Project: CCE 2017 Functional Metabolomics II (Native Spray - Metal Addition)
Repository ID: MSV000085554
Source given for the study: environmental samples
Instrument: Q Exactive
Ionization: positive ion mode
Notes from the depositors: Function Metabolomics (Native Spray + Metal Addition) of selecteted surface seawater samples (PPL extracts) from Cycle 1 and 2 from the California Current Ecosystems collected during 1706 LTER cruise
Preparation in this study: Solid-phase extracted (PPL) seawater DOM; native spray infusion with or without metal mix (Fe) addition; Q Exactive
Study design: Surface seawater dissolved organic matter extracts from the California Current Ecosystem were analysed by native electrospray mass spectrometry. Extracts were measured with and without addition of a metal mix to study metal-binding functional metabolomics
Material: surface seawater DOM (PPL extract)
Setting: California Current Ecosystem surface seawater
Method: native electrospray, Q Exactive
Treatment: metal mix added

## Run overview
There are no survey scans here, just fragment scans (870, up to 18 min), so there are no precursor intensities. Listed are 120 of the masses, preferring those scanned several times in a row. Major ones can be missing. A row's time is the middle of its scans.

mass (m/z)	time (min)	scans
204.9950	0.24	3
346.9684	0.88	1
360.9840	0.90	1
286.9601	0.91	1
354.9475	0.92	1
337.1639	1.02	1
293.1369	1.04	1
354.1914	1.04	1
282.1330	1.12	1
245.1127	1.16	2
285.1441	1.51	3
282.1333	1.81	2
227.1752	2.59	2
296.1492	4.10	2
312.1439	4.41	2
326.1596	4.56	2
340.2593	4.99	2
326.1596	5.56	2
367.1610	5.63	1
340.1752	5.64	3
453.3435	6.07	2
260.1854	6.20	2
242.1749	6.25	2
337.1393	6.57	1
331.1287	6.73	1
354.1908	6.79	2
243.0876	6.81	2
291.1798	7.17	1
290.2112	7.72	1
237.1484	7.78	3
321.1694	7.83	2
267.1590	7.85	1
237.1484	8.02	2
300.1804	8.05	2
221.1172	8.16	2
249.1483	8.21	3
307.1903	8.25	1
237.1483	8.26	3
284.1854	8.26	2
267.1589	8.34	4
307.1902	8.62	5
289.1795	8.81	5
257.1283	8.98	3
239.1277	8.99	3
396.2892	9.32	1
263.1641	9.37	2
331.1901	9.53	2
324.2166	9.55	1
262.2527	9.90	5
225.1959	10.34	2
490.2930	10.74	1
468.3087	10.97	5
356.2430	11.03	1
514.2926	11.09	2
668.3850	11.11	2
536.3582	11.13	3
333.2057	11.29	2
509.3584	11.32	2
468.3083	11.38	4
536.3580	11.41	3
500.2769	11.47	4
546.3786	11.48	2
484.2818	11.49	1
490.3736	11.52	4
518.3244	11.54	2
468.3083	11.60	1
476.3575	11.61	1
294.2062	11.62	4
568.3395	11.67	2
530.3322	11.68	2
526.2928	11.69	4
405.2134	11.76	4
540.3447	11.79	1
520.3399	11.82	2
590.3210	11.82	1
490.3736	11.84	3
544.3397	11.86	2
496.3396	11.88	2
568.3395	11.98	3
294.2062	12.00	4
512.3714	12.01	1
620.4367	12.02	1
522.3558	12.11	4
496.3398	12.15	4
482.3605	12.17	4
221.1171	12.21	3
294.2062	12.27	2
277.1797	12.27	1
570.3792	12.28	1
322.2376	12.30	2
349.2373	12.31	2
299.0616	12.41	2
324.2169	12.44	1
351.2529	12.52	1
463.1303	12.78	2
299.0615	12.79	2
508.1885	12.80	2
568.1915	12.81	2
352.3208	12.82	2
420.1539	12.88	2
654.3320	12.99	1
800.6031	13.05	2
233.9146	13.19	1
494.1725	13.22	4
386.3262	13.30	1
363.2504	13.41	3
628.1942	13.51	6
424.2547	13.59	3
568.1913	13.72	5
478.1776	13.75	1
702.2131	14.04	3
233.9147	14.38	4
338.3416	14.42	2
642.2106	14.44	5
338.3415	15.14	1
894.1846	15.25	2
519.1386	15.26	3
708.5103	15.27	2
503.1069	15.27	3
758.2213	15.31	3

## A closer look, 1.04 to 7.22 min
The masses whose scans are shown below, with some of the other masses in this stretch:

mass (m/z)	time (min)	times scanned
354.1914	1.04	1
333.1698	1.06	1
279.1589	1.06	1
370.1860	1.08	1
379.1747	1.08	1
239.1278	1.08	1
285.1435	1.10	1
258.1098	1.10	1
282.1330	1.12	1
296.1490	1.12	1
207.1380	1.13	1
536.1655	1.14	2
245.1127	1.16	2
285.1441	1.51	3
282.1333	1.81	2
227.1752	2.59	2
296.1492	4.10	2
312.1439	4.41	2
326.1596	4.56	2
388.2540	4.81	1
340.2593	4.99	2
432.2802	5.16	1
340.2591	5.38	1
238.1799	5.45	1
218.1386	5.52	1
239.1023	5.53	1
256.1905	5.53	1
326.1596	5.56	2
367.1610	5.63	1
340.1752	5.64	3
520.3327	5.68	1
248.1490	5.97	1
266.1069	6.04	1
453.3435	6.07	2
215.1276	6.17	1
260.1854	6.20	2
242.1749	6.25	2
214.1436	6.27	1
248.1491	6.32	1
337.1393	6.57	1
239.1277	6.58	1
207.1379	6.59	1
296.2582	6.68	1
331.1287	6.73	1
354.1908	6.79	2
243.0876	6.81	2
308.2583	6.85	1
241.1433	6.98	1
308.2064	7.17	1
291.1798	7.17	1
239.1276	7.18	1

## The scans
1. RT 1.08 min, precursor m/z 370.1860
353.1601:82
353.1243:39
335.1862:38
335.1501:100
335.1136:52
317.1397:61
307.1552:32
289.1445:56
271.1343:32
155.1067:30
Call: C18H28NO7+; most likely C18H24O7 as [M+NH4]+. No structure assigned. Confidence 0.96.
Peak formulas, by exact mass: m/z 155.1067 C9H15O2+; m/z 271.1343 C17H19O3+; m/z 289.1445 C17H21O4+; m/z 307.1552 C17H23O5+ (CH5NO2 lost); m/z 317.1397 C18H21O5+ (2 H2O + NH3 lost); m/z 335.1501 C18H23O6+ (H2O + NH3 lost); m/z 353.1601 C18H25O7+ (NH3 lost)

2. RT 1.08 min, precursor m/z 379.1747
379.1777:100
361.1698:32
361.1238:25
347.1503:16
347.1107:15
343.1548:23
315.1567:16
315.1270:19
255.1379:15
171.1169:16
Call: C20H27O7+; most likely C20H26O7 as [M+H]+. No structure assigned. Confidence 0.95.
Peak formulas, by exact mass: m/z 171.1169 C13H15+; m/z 255.1379 C17H19O2+; m/z 343.1548 C20H23O5+ (2 H2O lost); m/z 347.1503 C19H23O6+ (CH4O lost); m/z 379.1777 C20H27O7+ precursor

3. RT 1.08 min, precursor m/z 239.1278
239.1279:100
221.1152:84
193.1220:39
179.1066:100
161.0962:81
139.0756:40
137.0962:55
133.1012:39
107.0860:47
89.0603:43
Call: C13H19O4+; most likely C13H18O4 as [M+H]+. No structure assigned. Confidence 0.94.
Peak formulas, by exact mass: m/z 89.0603 C4H9O2+; m/z 107.0860 C8H11+; m/z 133.1012 C10H13+; m/z 137.0962 C9H13O+; m/z 139.0756 C8H11O2+; m/z 161.0962 C11H13O+ (C2H6O3 lost); m/z 179.1066 C11H15O2+ (C2H4O2 lost); m/z 193.1220 C12H17O2+ (CH2O2 lost); m/z 239.1279 C13H19O4+ precursor

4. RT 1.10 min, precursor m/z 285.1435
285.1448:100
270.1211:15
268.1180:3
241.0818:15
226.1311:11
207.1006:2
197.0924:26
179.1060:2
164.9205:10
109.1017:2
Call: Tentatively Palythene, CC=CNC1=C(OC)C(=NCC(=O)O)CC(O)(CO)C1 (C13H20N2O5, [M+H]+). Confidence 0.62. Likely class: Carboxylic acids and derivatives.
Peak formulas, by exact mass: m/z 109.1017 C8H13+; m/z 197.0924 C9H13N2O3+ (C4H8O2 lost); m/z 226.1311 C11H18N2O3+•; m/z 241.0818 C10H13N2O5+ (C3H8 lost); m/z 268.1180 C13H18NO5+ (NH3 lost); m/z 270.1211 C12H18N2O5+•; m/z 285.1448 C13H21N2O5+ precursor
Candidates for C13H20N2O5 [M+H]+, with the chance of each: 62% Palythene, CC=CNC1=C(OC)C(=NCC(=O)O)CC(O)(CO)C1; 38% not listed

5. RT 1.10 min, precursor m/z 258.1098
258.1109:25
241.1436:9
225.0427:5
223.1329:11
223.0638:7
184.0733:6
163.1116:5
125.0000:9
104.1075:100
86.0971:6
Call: The ion is C8H21NO6P+. Confidence 0.99. Likely class: Glycerophospholipids.
Peak formulas, by exact mass: m/z 86.0971 C5H12N+; m/z 104.1075 C5H14NO+; m/z 125.0000 C2H6O4P+; m/z 184.0733 C5H15NO4P+ (C3H6O2 lost); m/z 258.1109 C8H21NO6P+ precursor

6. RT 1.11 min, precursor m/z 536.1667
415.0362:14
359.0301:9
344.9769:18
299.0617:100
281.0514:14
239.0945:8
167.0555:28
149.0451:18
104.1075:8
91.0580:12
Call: By mass alone: 149.0451 C5H9O5+, 104.1075 C5H14NO+.

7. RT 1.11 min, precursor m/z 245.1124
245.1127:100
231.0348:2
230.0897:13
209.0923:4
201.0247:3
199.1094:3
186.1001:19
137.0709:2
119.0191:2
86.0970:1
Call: [M+H]+ of C10H16N2O5, probably Palythine, COC1=C(NCC(=O)O)CC(O)(CO)CC1=N. Confidence 0.75. Likely class: Carboxylic acids and derivatives.
Peak formulas, by exact mass: m/z 86.0970 C5H12N+; m/z 137.0709 C7H9N2O+; m/z 209.0923 C10H13N2O3+ (2 H2O lost); m/z 230.0897 C9H14N2O5+•; m/z 245.1127 C10H17N2O5+ precursor
Candidates for C10H16N2O5 [M+H]+, with the chance of each: 75% Palythine, COC1=C(NCC(=O)O)CC(O)(CO)CC1=N; 25% not listed

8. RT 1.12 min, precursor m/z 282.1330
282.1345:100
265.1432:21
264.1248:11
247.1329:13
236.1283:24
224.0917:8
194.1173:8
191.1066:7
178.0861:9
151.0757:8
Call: Tentative composition C14H20NO5+. Confidence 0.69.
Peak formulas, by exact mass: m/z 151.0757 C9H11O2+; m/z 178.0861 C10H12NO2+; m/z 191.1066 C12H15O2+ (C2H5NO3 lost); m/z 194.1173 C11H16NO2+ (C3H4O3 lost); m/z 224.0917 C11H14NO4+ (C3H6O lost); m/z 236.1283 C13H18NO3+ (CH2O2 lost); m/z 264.1248 C14H18NO4+ (H2O lost); m/z 282.1345 C14H20NO5+ precursor
Candidates for C14H19NO5 [M+H]+, with the chance of each: 29% CC(=O)CC(C)NC(Cc1ccc(O)c(O)c1)C(=O)O; 71% not listed

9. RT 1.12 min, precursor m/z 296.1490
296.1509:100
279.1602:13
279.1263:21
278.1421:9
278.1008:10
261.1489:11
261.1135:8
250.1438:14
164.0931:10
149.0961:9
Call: Tentative composition C15H22NO5+. Confidence 0.70.
Peak formulas, by exact mass: m/z 149.0961 C10H13O+; m/z 164.0931 C6H14NO4+; m/z 250.1438 C14H20NO3+ (CH2O2 lost); m/z 261.1135 C15H17O4+ (H2O + NH3 lost); m/z 296.1509 C15H22NO5+ precursor

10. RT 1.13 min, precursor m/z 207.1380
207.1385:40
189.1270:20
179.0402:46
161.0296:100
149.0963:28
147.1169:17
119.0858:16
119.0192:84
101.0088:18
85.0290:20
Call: The ion is C13H19O2+.

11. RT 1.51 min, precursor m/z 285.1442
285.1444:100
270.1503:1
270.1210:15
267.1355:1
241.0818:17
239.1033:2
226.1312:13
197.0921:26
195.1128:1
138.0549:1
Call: C13H20N2O5, seen as [M+H]+. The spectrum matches Palythene, CC=CNC1=C(OC)C(=NCC(=O)O)CC(O)(CO)C1 (MSI level 2). Could also be CCC=NC1=C(OC)C(=NCC(=O)O)CC(O)(CO)C1. Compound class: Organic acids and derivatives / Carboxylic acids and derivatives.
Peak formulas, by exact mass: m/z 138.0549 C7H8NO2+; m/z 195.1128 C10H15N2O2+ (C3H6O3 lost); m/z 197.0921 C9H13N2O3+ (C4H8O2 lost); m/z 226.1312 C11H18N2O3+•; m/z 239.1033 C11H15N2O4+ (C2H6O lost); m/z 241.0818 C10H13N2O5+ (C3H8 lost); m/z 267.1355 C13H19N2O4+ (H2O lost); m/z 270.1210 C12H18N2O5+•; m/z 285.1444 C13H21N2O5+ precursor

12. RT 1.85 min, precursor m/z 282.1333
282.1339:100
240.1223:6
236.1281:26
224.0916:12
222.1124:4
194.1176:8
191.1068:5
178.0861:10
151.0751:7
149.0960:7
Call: C14H20NO5+; most likely C14H19NO5 as [M+H]+. No structure assigned. Confidence 0.96. Likely class: Carboxylic acids and derivatives.
Peak formulas, by exact mass: m/z 149.0960 C10H13O+; m/z 151.0751 C9H11O2+; m/z 178.0861 C10H12NO2+; m/z 191.1068 C12H15O2+ (C2H5NO3 lost); m/z 194.1176 C11H16NO2+ (C3H4O3 lost); m/z 222.1124 C12H16NO3+ (C2H4O2 lost); m/z 224.0916 C11H14NO4+ (C3H6O lost); m/z 236.1281 C13H18NO3+ (CH2O2 lost); m/z 282.1339 C14H20NO5+ precursor
Candidates for C14H19NO5 [M+H]+, with the chance of each: 22% CC(=O)C=CC=C(C)C1CNC(C(=O)O)C1CC(=O)O (in silico); 78% not listed

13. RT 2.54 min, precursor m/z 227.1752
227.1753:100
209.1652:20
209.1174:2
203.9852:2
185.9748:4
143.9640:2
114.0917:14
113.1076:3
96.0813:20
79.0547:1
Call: The ion is C12H23N2O2+. Confidence 1.00.
Peak formulas, by exact mass: m/z 79.0547 C6H7+; m/z 96.0813 C6H10N+; m/z 113.1076 C6H13N2+; m/z 114.0917 C6H12NO+; m/z 209.1652 C12H21N2O+ (H2O lost); m/z 227.1753 C12H23N2O2+ precursor

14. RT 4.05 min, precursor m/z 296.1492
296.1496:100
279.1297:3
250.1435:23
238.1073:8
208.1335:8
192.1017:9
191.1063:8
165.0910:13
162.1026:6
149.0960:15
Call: C15H22NO5+; most likely C15H21NO5 as [M+H]+. No structure assigned. Confidence 0.88.
Peak formulas, by exact mass: m/z 149.0960 C10H13O+; m/z 165.0910 C10H13O2+; m/z 192.1017 C11H14NO2+; m/z 208.1335 C12H18NO2+ (C3H4O3 lost); m/z 238.1073 C12H16NO4+ (C3H6O lost); m/z 296.1496 C15H22NO5+ precursor

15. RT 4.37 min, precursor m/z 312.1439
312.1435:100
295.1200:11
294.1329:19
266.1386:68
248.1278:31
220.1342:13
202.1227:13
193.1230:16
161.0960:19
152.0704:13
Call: C15H22NO6+; most likely C15H21NO6 as [M+H]+. No structure assigned. Confidence 0.95. Likely class: Carboxylic acids and derivatives.
Peak formulas, by exact mass: m/z 152.0704 C8H10NO2+; m/z 161.0960 C11H13O+; m/z 193.1230 C12H17O2+; m/z 202.1227 C13H16NO+; m/z 220.1342 C13H18NO2+ (C2H4O4 lost); m/z 266.1386 C14H20NO4+ (CH2O2 lost); m/z 312.1435 C15H22NO6+ precursor
Candidates for C15H21NO6 [M+H]+, with the chance of each: 49% Domoic acid, CC(=CC=CC(C)C(=O)O)C1CNC(C(=O)O)C1CC(=O)O; 51% not listed

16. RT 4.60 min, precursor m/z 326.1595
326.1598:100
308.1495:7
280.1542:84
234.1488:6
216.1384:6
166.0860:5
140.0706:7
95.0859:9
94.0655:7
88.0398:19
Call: C16H24NO6+; most likely C16H23NO6 as [M+H]+. No structure assigned.

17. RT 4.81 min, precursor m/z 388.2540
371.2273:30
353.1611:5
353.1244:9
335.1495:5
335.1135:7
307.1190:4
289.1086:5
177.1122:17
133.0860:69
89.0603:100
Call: Tentatively Octaethylene glycol, OCCOCCOCCOCCOCCOCCOCCOCCO (C16H34O9, [M+NH4]+). Confidence 0.52. Likely class: Organooxygen compounds.
Peak formulas, by exact mass: m/z 89.0603 C4H9O2+; m/z 133.0860 C6H13O3+; m/z 177.1122 C8H17O4+
Candidates for C16H34O9 [M+NH4]+, with the chance of each: 52% Octaethylene glycol, OCCOCCOCCOCCOCCOCCOCCOCCO; 48% not listed

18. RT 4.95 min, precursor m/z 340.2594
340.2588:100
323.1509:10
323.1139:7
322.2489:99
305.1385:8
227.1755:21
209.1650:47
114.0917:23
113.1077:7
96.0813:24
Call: The ion is C18H34N3O3+. Confidence 0.98. Likely class: Lactams.
Peak formulas, by exact mass: m/z 96.0813 C6H10N+; m/z 113.1077 C6H13N2+; m/z 114.0917 C6H12NO+; m/z 209.1650 C12H21N2O+; m/z 227.1755 C12H23N2O2+; m/z 340.2588 C18H34N3O3+ precursor

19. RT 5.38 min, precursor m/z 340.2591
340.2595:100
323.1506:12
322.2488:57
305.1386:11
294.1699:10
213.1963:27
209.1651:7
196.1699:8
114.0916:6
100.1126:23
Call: C18H34N3O3+; most likely C18H33N3O3 as [M+H]+. No structure assigned.

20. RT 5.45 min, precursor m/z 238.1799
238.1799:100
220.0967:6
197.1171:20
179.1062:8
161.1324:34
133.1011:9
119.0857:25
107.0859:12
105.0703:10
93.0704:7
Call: The ion is C14H24NO2+. Confidence 0.98.
Peak formulas, by exact mass: m/z 93.0704 C7H9+; m/z 105.0703 C8H9+; m/z 107.0859 C8H11+; m/z 119.0857 C9H11+; m/z 133.1011 C10H13+; m/z 161.1324 C12H17+ (C2H7NO2 lost); m/z 238.1799 C14H24NO2+ precursor

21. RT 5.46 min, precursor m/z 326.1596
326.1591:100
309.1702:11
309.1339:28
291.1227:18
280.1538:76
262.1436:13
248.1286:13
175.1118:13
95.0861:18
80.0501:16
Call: The ion is C16H24NO6+. Confidence 1.00. Likely class: Carboxylic acids and derivatives.
Peak formulas, by exact mass: m/z 80.0501 C5H6N+; m/z 95.0861 C7H11+; m/z 175.1118 C12H15O+; m/z 248.1286 C14H18NO3+ (C2H6O3 lost); m/z 262.1436 C15H20NO3+ (CH2O2 + H2O lost); m/z 309.1339 C16H21O6+ (NH3 lost); m/z 326.1591 C16H24NO6+ precursor

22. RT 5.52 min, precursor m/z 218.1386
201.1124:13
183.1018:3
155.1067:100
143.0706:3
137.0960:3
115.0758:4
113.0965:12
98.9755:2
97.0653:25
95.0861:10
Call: The ion is C10H20NO4+. Confidence 1.00.
Peak formulas, by exact mass: m/z 95.0861 C7H11+; m/z 97.0653 C6H9O+; m/z 113.0965 C7H13O+; m/z 115.0758 C6H11O2+; m/z 155.1067 C9H15O2+ (CH5NO2 lost); m/z 201.1124 C10H17O4+ (NH3 lost)

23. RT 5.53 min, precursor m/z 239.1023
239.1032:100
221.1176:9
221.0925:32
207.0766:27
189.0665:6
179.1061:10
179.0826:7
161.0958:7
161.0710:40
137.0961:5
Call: C11H15N2O4+; most likely C11H14N2O4 as [M+H]+. No structure assigned. Confidence 0.95.
Peak formulas, by exact mass: m/z 137.0961 C9H13O+; m/z 161.0710 C9H9N2O+ (C2H6O3 lost); m/z 179.0826 C9H11N2O2+ (C2H4O2 lost); m/z 189.0665 C10H9N2O2+; m/z 207.0766 C10H11N2O3+ (CH4O lost); m/z 221.0925 C11H13N2O3+ (H2O lost); m/z 239.1032 C11H15N2O4+ precursor
Candidates for C11H14N2O4 [M+H]+, with the chance of each: 17% 3-[5-(3-methoxy-3-oxopropyl)pyrazin-2-yl]propanoic acid, COC(=O)CCc1cnc(CCC(=O)O)cn1; 83% not listed

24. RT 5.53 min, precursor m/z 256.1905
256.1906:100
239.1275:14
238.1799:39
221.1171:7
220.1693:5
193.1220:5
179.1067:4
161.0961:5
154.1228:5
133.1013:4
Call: Tentative composition C14H26NO3+.

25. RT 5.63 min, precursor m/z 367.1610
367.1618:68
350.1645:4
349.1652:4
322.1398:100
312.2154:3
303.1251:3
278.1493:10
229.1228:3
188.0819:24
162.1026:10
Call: Tentative composition C16H23N4O6+.

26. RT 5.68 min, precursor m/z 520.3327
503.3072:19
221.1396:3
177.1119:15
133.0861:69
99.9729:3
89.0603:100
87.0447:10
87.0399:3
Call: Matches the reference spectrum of undecaethylene glycol. Formula C22H46O12, ion [M+NH4]+, structure OCCOCCOCCOCCOCCOCCOCCOCCOCCOCCOCCO. (Organooxygen compounds).
Peak formulas, by exact mass: m/z 87.0447 C4H7O2+; m/z 89.0603 C4H9O2+; m/z 133.0861 C6H13O3+; m/z 177.1119 C8H17O4+; m/z 221.1396 C10H21O5+; m/z 503.3072 C22H47O12+ (NH3 lost)

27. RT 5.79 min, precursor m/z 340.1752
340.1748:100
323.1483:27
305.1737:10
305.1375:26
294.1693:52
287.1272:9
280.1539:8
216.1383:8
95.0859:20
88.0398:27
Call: The ion is C17H26NO6+. A better scan would help confirm this.

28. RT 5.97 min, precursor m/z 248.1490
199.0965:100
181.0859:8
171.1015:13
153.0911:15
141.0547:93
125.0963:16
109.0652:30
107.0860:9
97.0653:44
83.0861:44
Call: C11H22NO5+; most likely C11H18O5 as [M+NH4]+. No structure assigned. Confidence 0.99.
Peak formulas, by exact mass: m/z 83.0861 C6H11+; m/z 97.0653 C6H9O+; m/z 107.0860 C8H11+; m/z 109.0652 C7H9O+; m/z 125.0963 C8H13O+; m/z 153.0911 C9H13O2+; m/z 171.1015 C9H15O3+ (C2H7NO2 lost); m/z 181.0859 C10H13O3+; m/z 199.0965 C10H15O4+

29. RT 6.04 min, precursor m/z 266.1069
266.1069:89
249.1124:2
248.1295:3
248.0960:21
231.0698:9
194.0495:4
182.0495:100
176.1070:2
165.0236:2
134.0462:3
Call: [M+H]+ of C11H15N5OS, probably CSc1nc(NCC=C(C)CO)c2[nH]cnc2n1. Confidence 0.80. Likely class: Imidazopyrimidines.
Peak formulas, by exact mass: m/z 182.0495 C6H8N5S+ (C5H8O lost); m/z 231.0698 C11H11N4S+ (H2O + NH3 lost); m/z 266.1069 C11H16N5OS+ precursor
Candidates for C11H15N5OS [M+H]+, with the chance of each: 80% CSc1nc(NCC=C(C)CO)c2[nH]cnc2n1; 20% not listed

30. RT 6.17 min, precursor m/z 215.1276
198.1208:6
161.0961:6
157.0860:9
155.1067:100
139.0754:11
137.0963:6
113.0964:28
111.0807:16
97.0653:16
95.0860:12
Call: Tentatively 8,10-dioxoundecanoic acid, CC(=O)CC(=O)CCCCCCC(=O)O (C11H18O4, [M+H]+). Confidence 0.60. Likely class: Keto acids and derivatives.
Peak formulas, by exact mass: m/z 95.0860 C7H11+; m/z 97.0653 C6H9O+; m/z 111.0807 C7H11O+; m/z 113.0964 C7H13O+; m/z 137.0963 C9H13O+ (C2H6O3 lost); m/z 139.0754 C8H11O2+ (C3H8O2 lost); m/z 155.1067 C9H15O2+ (C2H4O2 lost); m/z 157.0860 C8H13O3+ (C3H6O lost); m/z 161.0961 C11H13O+ (3 H2O lost)
Candidates for C11H18O4 [M+H]+, with the chance of each: 60% 8,10-dioxoundecanoic acid, CC(=O)CC(=O)CCCCCCC(=O)O; 3% 6,8-dioxononyl acetate, CC(=O)CC(=O)CCCCCOC(C)=O; 37% not listed

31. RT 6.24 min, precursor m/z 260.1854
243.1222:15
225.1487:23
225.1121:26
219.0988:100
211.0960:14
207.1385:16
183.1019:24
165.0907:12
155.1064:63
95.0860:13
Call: C13H26NO4+; most likely C13H22O4 as [M+NH4]+. No structure assigned. Confidence 0.79.
Peak formulas, by exact mass: m/z 95.0860 C7H11+; m/z 155.1064 C9H15O2+; m/z 165.0907 C10H13O2+; m/z 183.1019 C10H15O3+; m/z 207.1385 C13H19O2+ (2 H2O + NH3 lost); m/z 225.1487 C13H21O3+ (H2O + NH3 lost)

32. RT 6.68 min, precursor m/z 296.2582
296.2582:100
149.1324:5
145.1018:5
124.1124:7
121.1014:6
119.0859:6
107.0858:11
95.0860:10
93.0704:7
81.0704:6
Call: Tentative composition C18H34NO2+. This spectrum alone may not be enough to confirm it. Confidence 0.60.
Peak formulas, by exact mass: m/z 81.0704 C6H9+; m/z 93.0704 C7H9+; m/z 95.0860 C7H11+; m/z 107.0858 C8H11+; m/z 119.0859 C9H11+; m/z 145.1018 C11H13+; m/z 149.1324 C11H17+; m/z 296.2582 C18H34NO2+ precursor

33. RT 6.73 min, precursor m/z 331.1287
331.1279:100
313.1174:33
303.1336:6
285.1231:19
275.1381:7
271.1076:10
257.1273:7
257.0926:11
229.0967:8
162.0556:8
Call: Neutral losses: CH2O2 to 285.1231, C2H4O2 to 271.1076.

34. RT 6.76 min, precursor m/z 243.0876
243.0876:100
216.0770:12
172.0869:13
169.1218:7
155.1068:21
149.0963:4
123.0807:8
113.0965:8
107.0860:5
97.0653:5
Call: Neutral losses: HCN to 216.0770. By mass alone: 155.1068 C9H15O2+, 149.0963 C10H13O+, 123.0807 C8H11O+, 113.0965 C7H13O+, 107.0860 C8H11+, 97.0653 C6H9O+.

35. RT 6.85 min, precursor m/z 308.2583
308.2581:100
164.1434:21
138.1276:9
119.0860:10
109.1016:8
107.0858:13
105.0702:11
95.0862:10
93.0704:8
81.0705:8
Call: C19H34NO2+; most likely C19H33NO2 as [M+H]+. No structure assigned. Confidence 0.74.
Peak formulas, by exact mass: m/z 81.0705 C6H9+; m/z 93.0704 C7H9+; m/z 95.0862 C7H11+; m/z 105.0702 C8H9+; m/z 107.0858 C8H11+; m/z 109.1016 C8H13+; m/z 119.0860 C9H11+; m/z 138.1276 C9H16N+; m/z 164.1434 C11H18N+; m/z 308.2581 C19H34NO2+ precursor

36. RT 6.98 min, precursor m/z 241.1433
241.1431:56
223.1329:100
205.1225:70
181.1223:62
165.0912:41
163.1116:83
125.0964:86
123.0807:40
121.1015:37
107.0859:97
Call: C13H21O4+; most likely C13H20O4 as [M+H]+. No structure assigned. Confidence 0.85.
Peak formulas, by exact mass: m/z 107.0859 C8H11+; m/z 123.0807 C8H11O+; m/z 125.0964 C8H13O+; m/z 163.1116 C11H15O+ (C2H6O3 lost); m/z 165.0912 C10H13O2+ (C3H8O2 lost); m/z 181.1223 C11H17O2+ (C2H4O2 lost); m/z 205.1225 C13H17O2+ (2 H2O lost); m/z 223.1329 C13H19O3+ (H2O lost); m/z 241.1431 C13H21O4+ precursor

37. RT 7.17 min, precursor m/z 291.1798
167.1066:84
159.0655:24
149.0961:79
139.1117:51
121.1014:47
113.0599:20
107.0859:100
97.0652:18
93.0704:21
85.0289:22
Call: C14H27O6+; most likely C14H26O6 as [M+H]+. No structure assigned. Confidence 0.88.
Peak formulas, by exact mass: m/z 85.0289 C4H5O2+; m/z 93.0704 C7H9+; m/z 97.0652 C6H9O+; m/z 107.0859 C8H11+; m/z 113.0599 C6H9O2+; m/z 139.1117 C9H15O+; m/z 149.0961 C10H13O+; m/z 159.0655 C7H11O4+

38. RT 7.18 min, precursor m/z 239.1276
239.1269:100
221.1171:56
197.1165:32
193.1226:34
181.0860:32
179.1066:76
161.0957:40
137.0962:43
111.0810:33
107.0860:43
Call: Neutral losses: H2O to 221.1171, CH2O2 to 193.1226, C2H4O2 to 179.1066, C5H8O4 to 107.0860. By mass alone: 137.0962 C9H13O+, 111.0810 C7H11O+, 107.0860 C8H11+.

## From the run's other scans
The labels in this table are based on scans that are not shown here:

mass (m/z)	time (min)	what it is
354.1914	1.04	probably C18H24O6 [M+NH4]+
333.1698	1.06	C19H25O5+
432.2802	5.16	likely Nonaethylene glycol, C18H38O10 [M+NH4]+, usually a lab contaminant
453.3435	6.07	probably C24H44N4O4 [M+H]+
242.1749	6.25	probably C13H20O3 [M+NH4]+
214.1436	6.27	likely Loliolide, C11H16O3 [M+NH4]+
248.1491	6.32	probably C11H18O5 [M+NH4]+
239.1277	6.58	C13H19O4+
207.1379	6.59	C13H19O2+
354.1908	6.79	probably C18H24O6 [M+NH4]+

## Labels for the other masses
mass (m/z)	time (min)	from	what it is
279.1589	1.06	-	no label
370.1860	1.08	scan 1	probably C18H24O7 [M+NH4]+
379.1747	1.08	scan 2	probably C20H26O7 [M+H]+
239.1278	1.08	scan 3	probably C13H18O4 [M+H]+
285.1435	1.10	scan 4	tentatively Palythene, C13H20N2O5 [M+H]+
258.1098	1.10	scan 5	C8H21NO6P+
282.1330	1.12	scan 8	tentatively C14H20NO5+
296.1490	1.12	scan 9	tentatively C15H22NO5+
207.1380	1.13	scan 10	probably C13H19O2+
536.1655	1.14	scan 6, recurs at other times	no label (perhaps background, or a peak's tail)
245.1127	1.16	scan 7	likely Palythine, C10H16N2O5 [M+H]+
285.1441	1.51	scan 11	putatively Palythene or an isomer, C13H20N2O5 [M+H]+
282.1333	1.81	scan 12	probably C14H19NO5 [M+H]+
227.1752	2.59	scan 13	C12H23N2O2+
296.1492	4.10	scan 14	probably C15H21NO5 [M+H]+
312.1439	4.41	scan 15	probably C15H21NO6 [M+H]+
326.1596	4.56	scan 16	probably C16H23NO6 [M+H]+
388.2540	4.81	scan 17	tentatively Octaethylene glycol, C16H34O9 [M+NH4]+, usually a lab contaminant
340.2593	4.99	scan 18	C18H34N3O3+
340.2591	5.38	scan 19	probably C18H33N3O3 [M+H]+
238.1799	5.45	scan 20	C14H24NO2+
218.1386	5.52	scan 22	C10H20NO4+
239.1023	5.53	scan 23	probably C11H14N2O4 [M+H]+
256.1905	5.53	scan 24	tentatively C14H26NO3+
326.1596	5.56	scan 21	C16H24NO6+
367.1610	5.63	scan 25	tentatively C16H23N4O6+
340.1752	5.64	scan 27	probably C17H26NO6+
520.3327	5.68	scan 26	putatively undecaethylene glycol, C22H46O12 [M+NH4]+, usually a lab contaminant
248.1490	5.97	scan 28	probably C11H18O5 [M+NH4]+
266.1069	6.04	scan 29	likely CSc1nc(NCC=C(C)CO)c2[nH]cnc2n1, C11H15N5OS [M+H]+
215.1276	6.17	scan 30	tentatively 8,10-dioxoundecanoic acid, C11H18O4 [M+H]+
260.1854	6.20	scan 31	probably C13H22O4 [M+NH4]+
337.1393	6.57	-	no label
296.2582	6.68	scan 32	tentatively C18H34NO2+
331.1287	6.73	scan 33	no label
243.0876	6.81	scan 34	no label
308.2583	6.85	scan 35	probably C19H33NO2 [M+H]+
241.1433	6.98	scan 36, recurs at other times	probably C13H20O4 [M+H]+ (perhaps background, or a peak's tail)
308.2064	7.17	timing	probably [M+NH4]+ of the molecule that gives 291.1798 (C14H26O6)
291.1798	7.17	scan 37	probably C14H26O6 [M+H]+
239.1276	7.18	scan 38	no label

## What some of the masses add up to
- At 7.17 min, 2 masses probably come from one molecule, C14H26O6: 291.1798 [M+H]+ and 308.2064 [M+NH4]+.